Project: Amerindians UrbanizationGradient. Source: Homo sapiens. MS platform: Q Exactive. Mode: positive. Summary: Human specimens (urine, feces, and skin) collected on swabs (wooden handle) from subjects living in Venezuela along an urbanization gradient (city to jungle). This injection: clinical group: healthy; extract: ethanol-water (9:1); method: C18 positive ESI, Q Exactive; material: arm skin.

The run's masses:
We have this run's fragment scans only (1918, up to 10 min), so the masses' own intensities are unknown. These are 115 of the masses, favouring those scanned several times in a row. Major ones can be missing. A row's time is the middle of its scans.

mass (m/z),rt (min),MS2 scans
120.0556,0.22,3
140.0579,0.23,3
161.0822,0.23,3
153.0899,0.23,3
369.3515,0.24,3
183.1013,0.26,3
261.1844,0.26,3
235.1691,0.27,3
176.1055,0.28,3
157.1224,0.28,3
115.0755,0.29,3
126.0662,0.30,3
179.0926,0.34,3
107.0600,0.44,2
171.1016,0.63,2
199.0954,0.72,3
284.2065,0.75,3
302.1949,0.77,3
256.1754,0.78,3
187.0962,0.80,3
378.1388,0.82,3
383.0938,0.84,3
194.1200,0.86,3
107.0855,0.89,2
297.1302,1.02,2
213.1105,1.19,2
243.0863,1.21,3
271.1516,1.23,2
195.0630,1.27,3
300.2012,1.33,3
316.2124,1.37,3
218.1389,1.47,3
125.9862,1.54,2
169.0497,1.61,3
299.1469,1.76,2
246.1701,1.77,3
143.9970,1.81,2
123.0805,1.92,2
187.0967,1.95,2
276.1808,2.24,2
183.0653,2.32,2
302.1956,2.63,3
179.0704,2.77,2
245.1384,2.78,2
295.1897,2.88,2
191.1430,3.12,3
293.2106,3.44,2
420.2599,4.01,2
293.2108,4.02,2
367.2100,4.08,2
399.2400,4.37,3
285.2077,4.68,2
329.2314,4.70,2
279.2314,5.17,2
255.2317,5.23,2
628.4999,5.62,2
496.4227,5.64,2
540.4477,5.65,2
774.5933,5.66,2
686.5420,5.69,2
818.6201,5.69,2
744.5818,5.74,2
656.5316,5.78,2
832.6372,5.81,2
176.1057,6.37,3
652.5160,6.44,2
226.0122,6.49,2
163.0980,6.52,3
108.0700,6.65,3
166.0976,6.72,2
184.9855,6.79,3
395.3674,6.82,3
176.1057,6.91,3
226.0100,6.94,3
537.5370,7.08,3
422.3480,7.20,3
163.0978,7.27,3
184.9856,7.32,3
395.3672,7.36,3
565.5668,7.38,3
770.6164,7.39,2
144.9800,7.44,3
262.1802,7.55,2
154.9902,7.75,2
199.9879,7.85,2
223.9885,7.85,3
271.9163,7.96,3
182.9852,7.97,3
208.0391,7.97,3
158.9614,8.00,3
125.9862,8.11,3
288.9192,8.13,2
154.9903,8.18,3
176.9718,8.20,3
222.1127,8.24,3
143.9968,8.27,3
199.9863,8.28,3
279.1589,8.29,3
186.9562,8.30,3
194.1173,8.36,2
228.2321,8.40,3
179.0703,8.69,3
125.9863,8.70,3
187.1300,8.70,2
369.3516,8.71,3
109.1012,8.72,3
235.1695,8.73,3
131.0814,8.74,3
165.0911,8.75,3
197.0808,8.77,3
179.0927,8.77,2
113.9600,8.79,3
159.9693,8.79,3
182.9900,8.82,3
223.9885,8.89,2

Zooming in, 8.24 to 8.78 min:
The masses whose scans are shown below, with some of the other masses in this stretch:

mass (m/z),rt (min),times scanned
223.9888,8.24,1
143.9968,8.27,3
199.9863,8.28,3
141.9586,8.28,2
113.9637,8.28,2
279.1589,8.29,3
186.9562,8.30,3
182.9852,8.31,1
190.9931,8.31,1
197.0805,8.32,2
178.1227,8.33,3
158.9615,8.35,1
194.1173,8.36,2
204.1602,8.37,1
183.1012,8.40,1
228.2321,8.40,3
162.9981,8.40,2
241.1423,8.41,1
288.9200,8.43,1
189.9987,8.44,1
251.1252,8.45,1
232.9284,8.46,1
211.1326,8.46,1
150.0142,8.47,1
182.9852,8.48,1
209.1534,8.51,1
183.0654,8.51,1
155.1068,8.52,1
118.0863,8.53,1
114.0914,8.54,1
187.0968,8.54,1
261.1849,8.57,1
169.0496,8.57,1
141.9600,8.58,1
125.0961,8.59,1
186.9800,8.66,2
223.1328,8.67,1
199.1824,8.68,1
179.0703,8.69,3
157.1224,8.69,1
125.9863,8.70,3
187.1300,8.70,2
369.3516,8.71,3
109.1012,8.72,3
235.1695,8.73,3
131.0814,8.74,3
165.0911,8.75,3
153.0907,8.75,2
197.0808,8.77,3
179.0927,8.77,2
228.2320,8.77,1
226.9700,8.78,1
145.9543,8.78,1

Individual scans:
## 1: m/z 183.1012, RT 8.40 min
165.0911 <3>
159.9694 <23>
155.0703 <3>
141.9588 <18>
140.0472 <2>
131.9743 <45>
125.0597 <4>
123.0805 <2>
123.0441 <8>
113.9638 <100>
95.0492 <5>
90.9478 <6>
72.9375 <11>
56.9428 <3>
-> Reads as inorganic or metal-containing ion. (p = 0.80)

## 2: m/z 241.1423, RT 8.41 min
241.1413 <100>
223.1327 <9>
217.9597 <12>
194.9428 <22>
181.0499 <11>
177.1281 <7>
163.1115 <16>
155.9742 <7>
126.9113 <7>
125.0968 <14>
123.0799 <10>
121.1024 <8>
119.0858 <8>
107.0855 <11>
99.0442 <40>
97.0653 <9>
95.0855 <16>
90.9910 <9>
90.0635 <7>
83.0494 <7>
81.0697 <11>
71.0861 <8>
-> Losses from the precursor: H2O to 223.1327, C6H10O4 to 95.0855. Small ions: 119.0858 C9H11+, 107.0855 C8H11+, 99.0442 C5H7O2+, 97.0653 C6H9O+, 95.0855 C7H11+, 83.0494 C5H7O+, 81.0697 C6H9+, 71.0861 C5H11+. No formula scored well. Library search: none.

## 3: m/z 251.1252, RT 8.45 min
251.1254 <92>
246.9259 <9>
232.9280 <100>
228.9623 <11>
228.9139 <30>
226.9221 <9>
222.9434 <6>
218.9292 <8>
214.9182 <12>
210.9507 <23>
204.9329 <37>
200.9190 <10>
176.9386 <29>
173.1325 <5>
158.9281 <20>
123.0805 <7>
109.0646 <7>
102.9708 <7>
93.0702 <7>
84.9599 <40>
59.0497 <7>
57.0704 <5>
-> Reads as inorganic or metal-containing ion. (p = 0.80)

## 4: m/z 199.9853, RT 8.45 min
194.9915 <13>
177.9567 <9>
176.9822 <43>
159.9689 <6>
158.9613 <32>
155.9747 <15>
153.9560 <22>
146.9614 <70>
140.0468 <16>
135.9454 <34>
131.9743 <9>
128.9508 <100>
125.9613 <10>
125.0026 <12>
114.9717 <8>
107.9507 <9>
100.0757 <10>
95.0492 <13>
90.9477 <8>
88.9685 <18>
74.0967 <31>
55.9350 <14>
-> Reads as inorganic or metal-containing ion. (p = 0.80)

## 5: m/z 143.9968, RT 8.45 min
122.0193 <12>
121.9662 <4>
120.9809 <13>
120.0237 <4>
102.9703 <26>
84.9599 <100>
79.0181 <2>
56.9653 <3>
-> Reads as inorganic or metal-containing ion. (p = 0.80)

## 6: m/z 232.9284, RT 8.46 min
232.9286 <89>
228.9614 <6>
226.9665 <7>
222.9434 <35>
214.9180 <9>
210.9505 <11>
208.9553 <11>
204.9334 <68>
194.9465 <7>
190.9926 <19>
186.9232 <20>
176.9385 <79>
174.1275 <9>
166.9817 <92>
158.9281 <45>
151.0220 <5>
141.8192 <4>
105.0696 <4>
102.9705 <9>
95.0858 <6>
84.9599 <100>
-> Reads as inorganic or metal-containing ion. (p = 0.80)

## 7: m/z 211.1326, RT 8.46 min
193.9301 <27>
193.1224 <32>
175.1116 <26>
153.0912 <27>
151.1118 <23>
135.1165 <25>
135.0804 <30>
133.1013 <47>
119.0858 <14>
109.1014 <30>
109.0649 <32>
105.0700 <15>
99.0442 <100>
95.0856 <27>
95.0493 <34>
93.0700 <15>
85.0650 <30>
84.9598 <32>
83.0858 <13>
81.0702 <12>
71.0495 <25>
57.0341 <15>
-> C12H19O3+; most likely C12H18O3 as [M+H]+. No structure assigned. (p = 0.88).
Possible structures for C12H18O3 [M+H]+ (probability):
- 0.05 Jasmonic acid, CCC=CCC1C(=O)CCC1CC(=O)O
- 0.04 1-cyclohexylhexane-1,2,5-trione, CC(=O)CCC(=O)C(=O)C1CCCCC1
- 0.91 something else
Annotated peaks:
- 193.1224 C12H17O2+ loss of H2O
- 175.1116 C12H15O+ loss of 2 H2O
- 153.0912 C9H13O2+ loss of C3H6O
- 151.1118 C10H15O+ loss of C2H4O2
- 135.1165 C10H15+ loss of C2H4O3
- 135.0804 C9H11O+ loss of C3H8O2
- 133.1013 C10H13+ loss of C2H6O3
- 119.0858 C9H11+ loss of C3H8O3
- 109.1014 C8H13+
- 109.0649 C7H9O+
- 105.0700 C8H9+
- 99.0442 C5H7O2+
- 95.0856 C7H11+
- 95.0493 C6H7O+
- 93.0700 C7H9+
- 85.0650 C5H9O+
- 83.0858 C6H11+
- 81.0702 C6H9+
- 71.0495 C4H7O+
- 57.0341 C3H5O+

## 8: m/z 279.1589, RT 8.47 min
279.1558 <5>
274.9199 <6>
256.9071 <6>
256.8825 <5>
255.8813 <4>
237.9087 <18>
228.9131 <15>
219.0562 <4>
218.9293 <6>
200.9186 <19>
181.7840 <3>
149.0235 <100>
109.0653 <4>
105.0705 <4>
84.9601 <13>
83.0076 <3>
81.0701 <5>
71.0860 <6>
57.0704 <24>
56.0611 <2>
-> [M+H]+ of C16H22O4; a weak lead is Dibutyl phthalate, CCCCOC(=O)c1ccccc1C(=O)OCCCC or something close to it. (p = 0.58). Likely class: Benzene and substituted derivatives.
Annotated peaks:
- 149.0235 C8H5O3+
- 81.0701 C6H9+
- 71.0860 C5H11+
- 57.0704 C4H9+

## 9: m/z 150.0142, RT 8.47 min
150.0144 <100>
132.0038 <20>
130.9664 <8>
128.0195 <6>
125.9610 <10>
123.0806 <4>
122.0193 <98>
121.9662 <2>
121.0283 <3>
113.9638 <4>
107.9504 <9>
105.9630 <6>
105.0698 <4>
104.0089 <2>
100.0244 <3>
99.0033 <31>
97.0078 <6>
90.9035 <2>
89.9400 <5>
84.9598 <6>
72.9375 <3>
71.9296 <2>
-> Losses from the precursor: H2O to 132.0038, CO to 122.0193. No formula scored well. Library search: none.

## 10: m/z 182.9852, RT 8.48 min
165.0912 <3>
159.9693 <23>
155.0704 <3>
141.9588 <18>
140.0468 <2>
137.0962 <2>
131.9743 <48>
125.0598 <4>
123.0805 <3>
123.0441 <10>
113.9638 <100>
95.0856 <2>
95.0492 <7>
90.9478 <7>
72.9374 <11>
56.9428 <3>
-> Reads as iron adduct ion (FeC5H7N2O2+). (p = 0.93)

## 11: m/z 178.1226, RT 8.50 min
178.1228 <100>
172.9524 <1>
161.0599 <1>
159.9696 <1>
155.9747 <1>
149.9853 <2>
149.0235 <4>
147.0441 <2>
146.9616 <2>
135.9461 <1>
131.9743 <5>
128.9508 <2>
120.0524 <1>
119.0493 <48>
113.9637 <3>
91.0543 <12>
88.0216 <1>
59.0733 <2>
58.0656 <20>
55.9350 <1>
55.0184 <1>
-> C11H16NO+; most likely C11H15NO as [M+H]+. No structure assigned. A better scan would help confirm this. (p = 0.86).
Annotated peaks:
- 178.1228 C11H16NO+ precursor
- 119.0493 C8H7O+ loss of C3H9N
- 91.0543 C7H7+ loss of C4H9NO
- 58.0656 C3H8N+

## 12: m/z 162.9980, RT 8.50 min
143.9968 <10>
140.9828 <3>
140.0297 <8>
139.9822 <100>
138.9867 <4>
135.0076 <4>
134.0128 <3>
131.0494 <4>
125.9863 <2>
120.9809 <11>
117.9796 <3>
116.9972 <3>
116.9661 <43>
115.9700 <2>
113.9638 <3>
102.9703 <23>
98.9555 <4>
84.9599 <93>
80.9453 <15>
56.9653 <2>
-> Reads as inorganic or metal-containing ion. A better scan would help confirm this. (p = 0.78)

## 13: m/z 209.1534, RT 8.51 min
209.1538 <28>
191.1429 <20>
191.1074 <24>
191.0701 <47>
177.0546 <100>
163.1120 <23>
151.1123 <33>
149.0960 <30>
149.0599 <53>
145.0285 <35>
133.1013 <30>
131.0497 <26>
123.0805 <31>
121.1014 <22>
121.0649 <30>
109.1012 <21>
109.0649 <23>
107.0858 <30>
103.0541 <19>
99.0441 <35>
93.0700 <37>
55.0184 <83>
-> The ion is C13H21O2+. (p = 1.00).
Annotated peaks:
- 209.1538 C13H21O2+ precursor
- 191.1429 C13H19O+ loss of H2O
- 163.1120 C11H15O+ loss of C2H6O
- 151.1123 C10H15O+ loss of C3H6O
- 149.0960 C10H13O+ loss of C3H8O
- 133.1013 C10H13+ loss of C3H8O2
- 121.0649 C8H9O+ loss of C5H12O
- 109.1012 C8H13+
- 109.0649 C7H9O+
- 107.0858 C8H11+
- 103.0541 C8H7+
- 99.0441 C5H7O2+
- 93.0700 C7H9+
- 55.0184 C3H3O+

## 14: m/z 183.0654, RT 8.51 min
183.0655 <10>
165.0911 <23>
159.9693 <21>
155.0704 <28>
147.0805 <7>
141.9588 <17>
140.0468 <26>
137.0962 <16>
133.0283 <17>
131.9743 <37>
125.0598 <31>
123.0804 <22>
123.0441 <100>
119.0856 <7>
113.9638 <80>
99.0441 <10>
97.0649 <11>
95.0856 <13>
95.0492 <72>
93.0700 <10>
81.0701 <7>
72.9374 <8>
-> [M+H]+ of C9H10O4; a weak lead is Syringaldehyde, COc1cc(C=O)cc(OC)c1O or something close to it. (p = 0.55). Likely class: Phenols.
Possible structures for C9H10O4 [M+H]+ (probability):
- 0.10 Syringaldehyde, COc1cc(C=O)cc(OC)c1O
- 0.90 something else
Annotated peaks:
- 183.0655 C9H11O4+ precursor
- 155.0704 C8H11O3+ loss of CO
- 140.0468 C7H8O3+•
- 133.0283 C8H5O2+
- 125.0598 C7H9O2+ loss of C2H2O2
- 123.0441 C7H7O2+ loss of C2H4O2
- 99.0441 C5H7O2+ loss of C4H4O2
- 97.0649 C6H9O+ loss of C3H2O3
- 95.0856 C7H11+ loss of C2O4
- 95.0492 C6H7O+ loss of C3H4O3
- 93.0700 C7H9+ loss of C2H2O4
- 81.0701 C6H9+

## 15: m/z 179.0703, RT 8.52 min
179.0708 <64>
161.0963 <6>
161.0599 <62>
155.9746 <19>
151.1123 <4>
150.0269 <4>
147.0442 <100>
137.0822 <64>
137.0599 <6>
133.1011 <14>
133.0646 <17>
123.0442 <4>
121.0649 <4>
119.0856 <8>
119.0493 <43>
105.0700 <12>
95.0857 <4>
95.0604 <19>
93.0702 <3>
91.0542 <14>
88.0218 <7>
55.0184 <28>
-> [M+H]+ of C10H10O3; probably Coniferyl aldehyde, COc1cc(C=CC=O)ccc1O or a near isomer. (p = 0.80).
Possible structures for C10H10O3 [M+H]+ (probability):
- 0.45 Coniferyl aldehyde, COc1cc(C=CC=O)ccc1O
- 0.07 3-(3-hydroxy-4-methoxyphenyl)prop-2-enal, COc1ccc(C=CC=O)cc1O
- 0.48 something else
Annotated peaks:
- 179.0708 C10H11O3+ precursor
- 161.0599 C10H9O2+ loss of H2O
- 147.0442 C9H7O2+ loss of CH4O
- 137.0599 C8H9O2+ loss of C2H2O
- 133.0646 C9H9O+ loss of CH2O2
- 119.0493 C8H7O+ loss of C2H4O2
- 105.0700 C8H9+ loss of C2H2O3
- 91.0542 C7H7+ loss of C3H4O3
- 55.0184 C3H3O+

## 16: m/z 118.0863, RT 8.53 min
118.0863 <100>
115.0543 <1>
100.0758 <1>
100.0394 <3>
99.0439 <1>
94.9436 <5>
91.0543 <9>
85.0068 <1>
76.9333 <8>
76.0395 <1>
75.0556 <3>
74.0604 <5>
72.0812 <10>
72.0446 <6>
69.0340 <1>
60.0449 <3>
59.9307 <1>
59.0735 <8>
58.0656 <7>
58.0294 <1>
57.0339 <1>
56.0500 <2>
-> The ion is C5H12NO2+. (p = 1.00).
Annotated peaks:
- 118.0863 C5H12NO2+ precursor
- 100.0758 C5H10NO+ loss of H2O
- 76.0395 C2H6NO2+ loss of C3H6
- 74.0604 C3H8NO+ loss of C2H4O
- 72.0812 C4H10N+ loss of CH2O2
- 72.0446 C3H6NO+ loss of C2H6O
- 69.0340 C4H5O+
- 60.0449 C2H6NO+ loss of C3H6O
- 58.0656 C3H8N+ loss of C2H4O2
- 58.0294 C2H4NO+ loss of C3H8O
- 57.0339 C3H5O+ loss of C2H7NO
- 56.0500 C3H6N+ loss of C2H6O2

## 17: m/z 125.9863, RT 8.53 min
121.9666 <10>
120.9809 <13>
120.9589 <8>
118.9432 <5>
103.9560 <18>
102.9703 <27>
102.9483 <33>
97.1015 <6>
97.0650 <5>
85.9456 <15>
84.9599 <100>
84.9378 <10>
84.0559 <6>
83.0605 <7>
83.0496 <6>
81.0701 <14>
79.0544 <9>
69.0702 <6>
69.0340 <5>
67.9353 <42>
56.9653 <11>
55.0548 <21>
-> Reads as inorganic or metal-containing ion. (p = 0.80)

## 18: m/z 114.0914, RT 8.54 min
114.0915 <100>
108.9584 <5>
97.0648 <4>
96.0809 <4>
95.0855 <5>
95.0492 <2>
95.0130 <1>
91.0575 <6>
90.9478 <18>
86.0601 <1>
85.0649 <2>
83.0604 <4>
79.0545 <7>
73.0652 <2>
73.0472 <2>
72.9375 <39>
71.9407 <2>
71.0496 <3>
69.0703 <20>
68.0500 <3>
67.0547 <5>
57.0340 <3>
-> C6H12NO+; most likely C6H11NO as [M+H]+. No structure assigned.

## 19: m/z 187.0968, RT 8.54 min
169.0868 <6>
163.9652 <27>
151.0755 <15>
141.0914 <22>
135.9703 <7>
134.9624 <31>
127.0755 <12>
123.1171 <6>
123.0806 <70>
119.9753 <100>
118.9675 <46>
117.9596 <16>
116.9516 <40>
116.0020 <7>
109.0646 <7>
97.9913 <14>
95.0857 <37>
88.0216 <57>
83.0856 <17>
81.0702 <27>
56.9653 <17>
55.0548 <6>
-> C9H15O4+; most likely C9H14O4 as [M+H]+. No structure assigned. Much of the strong signal is not assigned to this ion.

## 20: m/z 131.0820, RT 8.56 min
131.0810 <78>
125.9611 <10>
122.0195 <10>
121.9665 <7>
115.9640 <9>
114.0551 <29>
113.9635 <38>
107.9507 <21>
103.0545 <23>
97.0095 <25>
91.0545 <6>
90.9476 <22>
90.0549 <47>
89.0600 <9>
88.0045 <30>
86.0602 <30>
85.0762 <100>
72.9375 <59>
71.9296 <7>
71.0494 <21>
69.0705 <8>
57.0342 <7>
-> Ion formula probably C5H11N2O2+. A better scan would help confirm this. (p = 0.90).
Annotated peaks:
- 131.0810 C5H11N2O2+ precursor
- 114.0551 C5H8NO2+ loss of NH3
- 90.0549 C3H8NO2+ loss of C2H3N
- 89.0600 C4H9O2+ loss of CH2N2
- 86.0602 C4H8NO+ loss of CH3NO
- 85.0762 C4H9N2+ loss of CH2O2
- 71.0494 C4H7O+ loss of CH4N2O
- 57.0342 C3H5O+ loss of C2H6N2O

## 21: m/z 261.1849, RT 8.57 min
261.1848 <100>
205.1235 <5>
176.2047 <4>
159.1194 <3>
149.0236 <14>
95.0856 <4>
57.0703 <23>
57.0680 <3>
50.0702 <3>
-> Ion formula probably C17H25O2+. (p = 0.58).
Annotated peaks:
- 261.1848 C17H25O2+ precursor
- 205.1235 C13H17O2+ loss of C4H8
- 95.0856 C7H11+
- 57.0703 C4H9+

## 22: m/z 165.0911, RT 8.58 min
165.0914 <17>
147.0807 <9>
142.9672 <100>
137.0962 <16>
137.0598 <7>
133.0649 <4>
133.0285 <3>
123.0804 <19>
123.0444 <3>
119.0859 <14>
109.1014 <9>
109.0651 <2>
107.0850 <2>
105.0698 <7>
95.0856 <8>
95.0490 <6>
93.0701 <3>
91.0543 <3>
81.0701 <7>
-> The ion is C10H13O2+. Much of the strong signal is not assigned to this ion.

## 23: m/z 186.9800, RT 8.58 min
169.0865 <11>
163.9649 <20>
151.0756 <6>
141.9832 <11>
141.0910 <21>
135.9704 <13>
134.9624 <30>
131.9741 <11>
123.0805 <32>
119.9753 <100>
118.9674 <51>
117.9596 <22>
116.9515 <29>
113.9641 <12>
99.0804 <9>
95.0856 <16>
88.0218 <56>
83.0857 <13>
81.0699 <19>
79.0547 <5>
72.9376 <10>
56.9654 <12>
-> Reads as inorganic or metal-containing ion. (p = 0.80)

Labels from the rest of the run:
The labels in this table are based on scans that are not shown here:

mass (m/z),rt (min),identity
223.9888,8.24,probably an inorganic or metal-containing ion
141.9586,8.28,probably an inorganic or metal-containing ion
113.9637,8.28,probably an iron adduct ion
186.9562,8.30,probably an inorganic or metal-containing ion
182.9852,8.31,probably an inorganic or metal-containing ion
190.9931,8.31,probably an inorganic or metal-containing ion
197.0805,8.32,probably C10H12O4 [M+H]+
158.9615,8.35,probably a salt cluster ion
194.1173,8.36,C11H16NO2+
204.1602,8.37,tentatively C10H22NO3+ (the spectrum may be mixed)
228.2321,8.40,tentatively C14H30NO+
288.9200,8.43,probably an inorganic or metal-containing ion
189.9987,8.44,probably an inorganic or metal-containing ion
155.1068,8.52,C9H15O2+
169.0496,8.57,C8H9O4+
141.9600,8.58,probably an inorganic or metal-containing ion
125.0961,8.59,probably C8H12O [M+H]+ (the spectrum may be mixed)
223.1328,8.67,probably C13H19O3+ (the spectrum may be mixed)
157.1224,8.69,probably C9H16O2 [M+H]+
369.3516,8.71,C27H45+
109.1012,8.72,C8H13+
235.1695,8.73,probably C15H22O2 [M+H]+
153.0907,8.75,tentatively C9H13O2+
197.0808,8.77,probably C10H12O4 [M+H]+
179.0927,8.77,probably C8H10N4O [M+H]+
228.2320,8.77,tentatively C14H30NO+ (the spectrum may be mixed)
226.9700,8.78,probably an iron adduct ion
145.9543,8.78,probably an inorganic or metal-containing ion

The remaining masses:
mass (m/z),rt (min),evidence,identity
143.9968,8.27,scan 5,probably an inorganic or metal-containing ion
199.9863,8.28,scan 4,probably an inorganic or metal-containing ion
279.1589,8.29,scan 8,"tentatively Dibutyl phthalate or an isomer, C16H22O4 [M+H]+, usually a lab contaminant"
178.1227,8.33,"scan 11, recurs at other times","probably C11H15NO [M+H]+ (perhaps background, or a peak's tail)"
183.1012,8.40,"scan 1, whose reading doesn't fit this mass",unassigned
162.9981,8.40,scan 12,probably an inorganic or metal-containing ion
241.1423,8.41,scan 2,unassigned
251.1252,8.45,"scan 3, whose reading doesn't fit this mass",unassigned
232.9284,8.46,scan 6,probably an inorganic or metal-containing ion
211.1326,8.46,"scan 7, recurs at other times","probably C12H18O3 [M+H]+ (perhaps background, or a peak's tail)"
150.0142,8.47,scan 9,unassigned
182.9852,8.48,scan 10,probably an iron adduct ion
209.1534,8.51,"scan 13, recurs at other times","C13H21O2+ (perhaps background, or a peak's tail)"
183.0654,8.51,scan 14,"tentatively Syringaldehyde or an isomer, C9H10O4 [M+H]+"
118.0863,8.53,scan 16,C5H12NO2+
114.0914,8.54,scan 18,probably C6H11NO [M+H]+
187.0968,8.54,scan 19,probably C9H14O4 [M+H]+ (the spectrum may be mixed)
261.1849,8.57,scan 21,tentatively C17H25O2+
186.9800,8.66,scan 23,probably an inorganic or metal-containing ion
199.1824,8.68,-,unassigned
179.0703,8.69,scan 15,"likely Coniferyl aldehyde or an isomer, C10H10O3 [M+H]+"
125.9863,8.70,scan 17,probably an inorganic or metal-containing ion
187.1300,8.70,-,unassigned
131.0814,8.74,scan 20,tentatively C5H11N2O2+
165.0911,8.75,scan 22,probably C10H13O2+ (the spectrum may be mixed)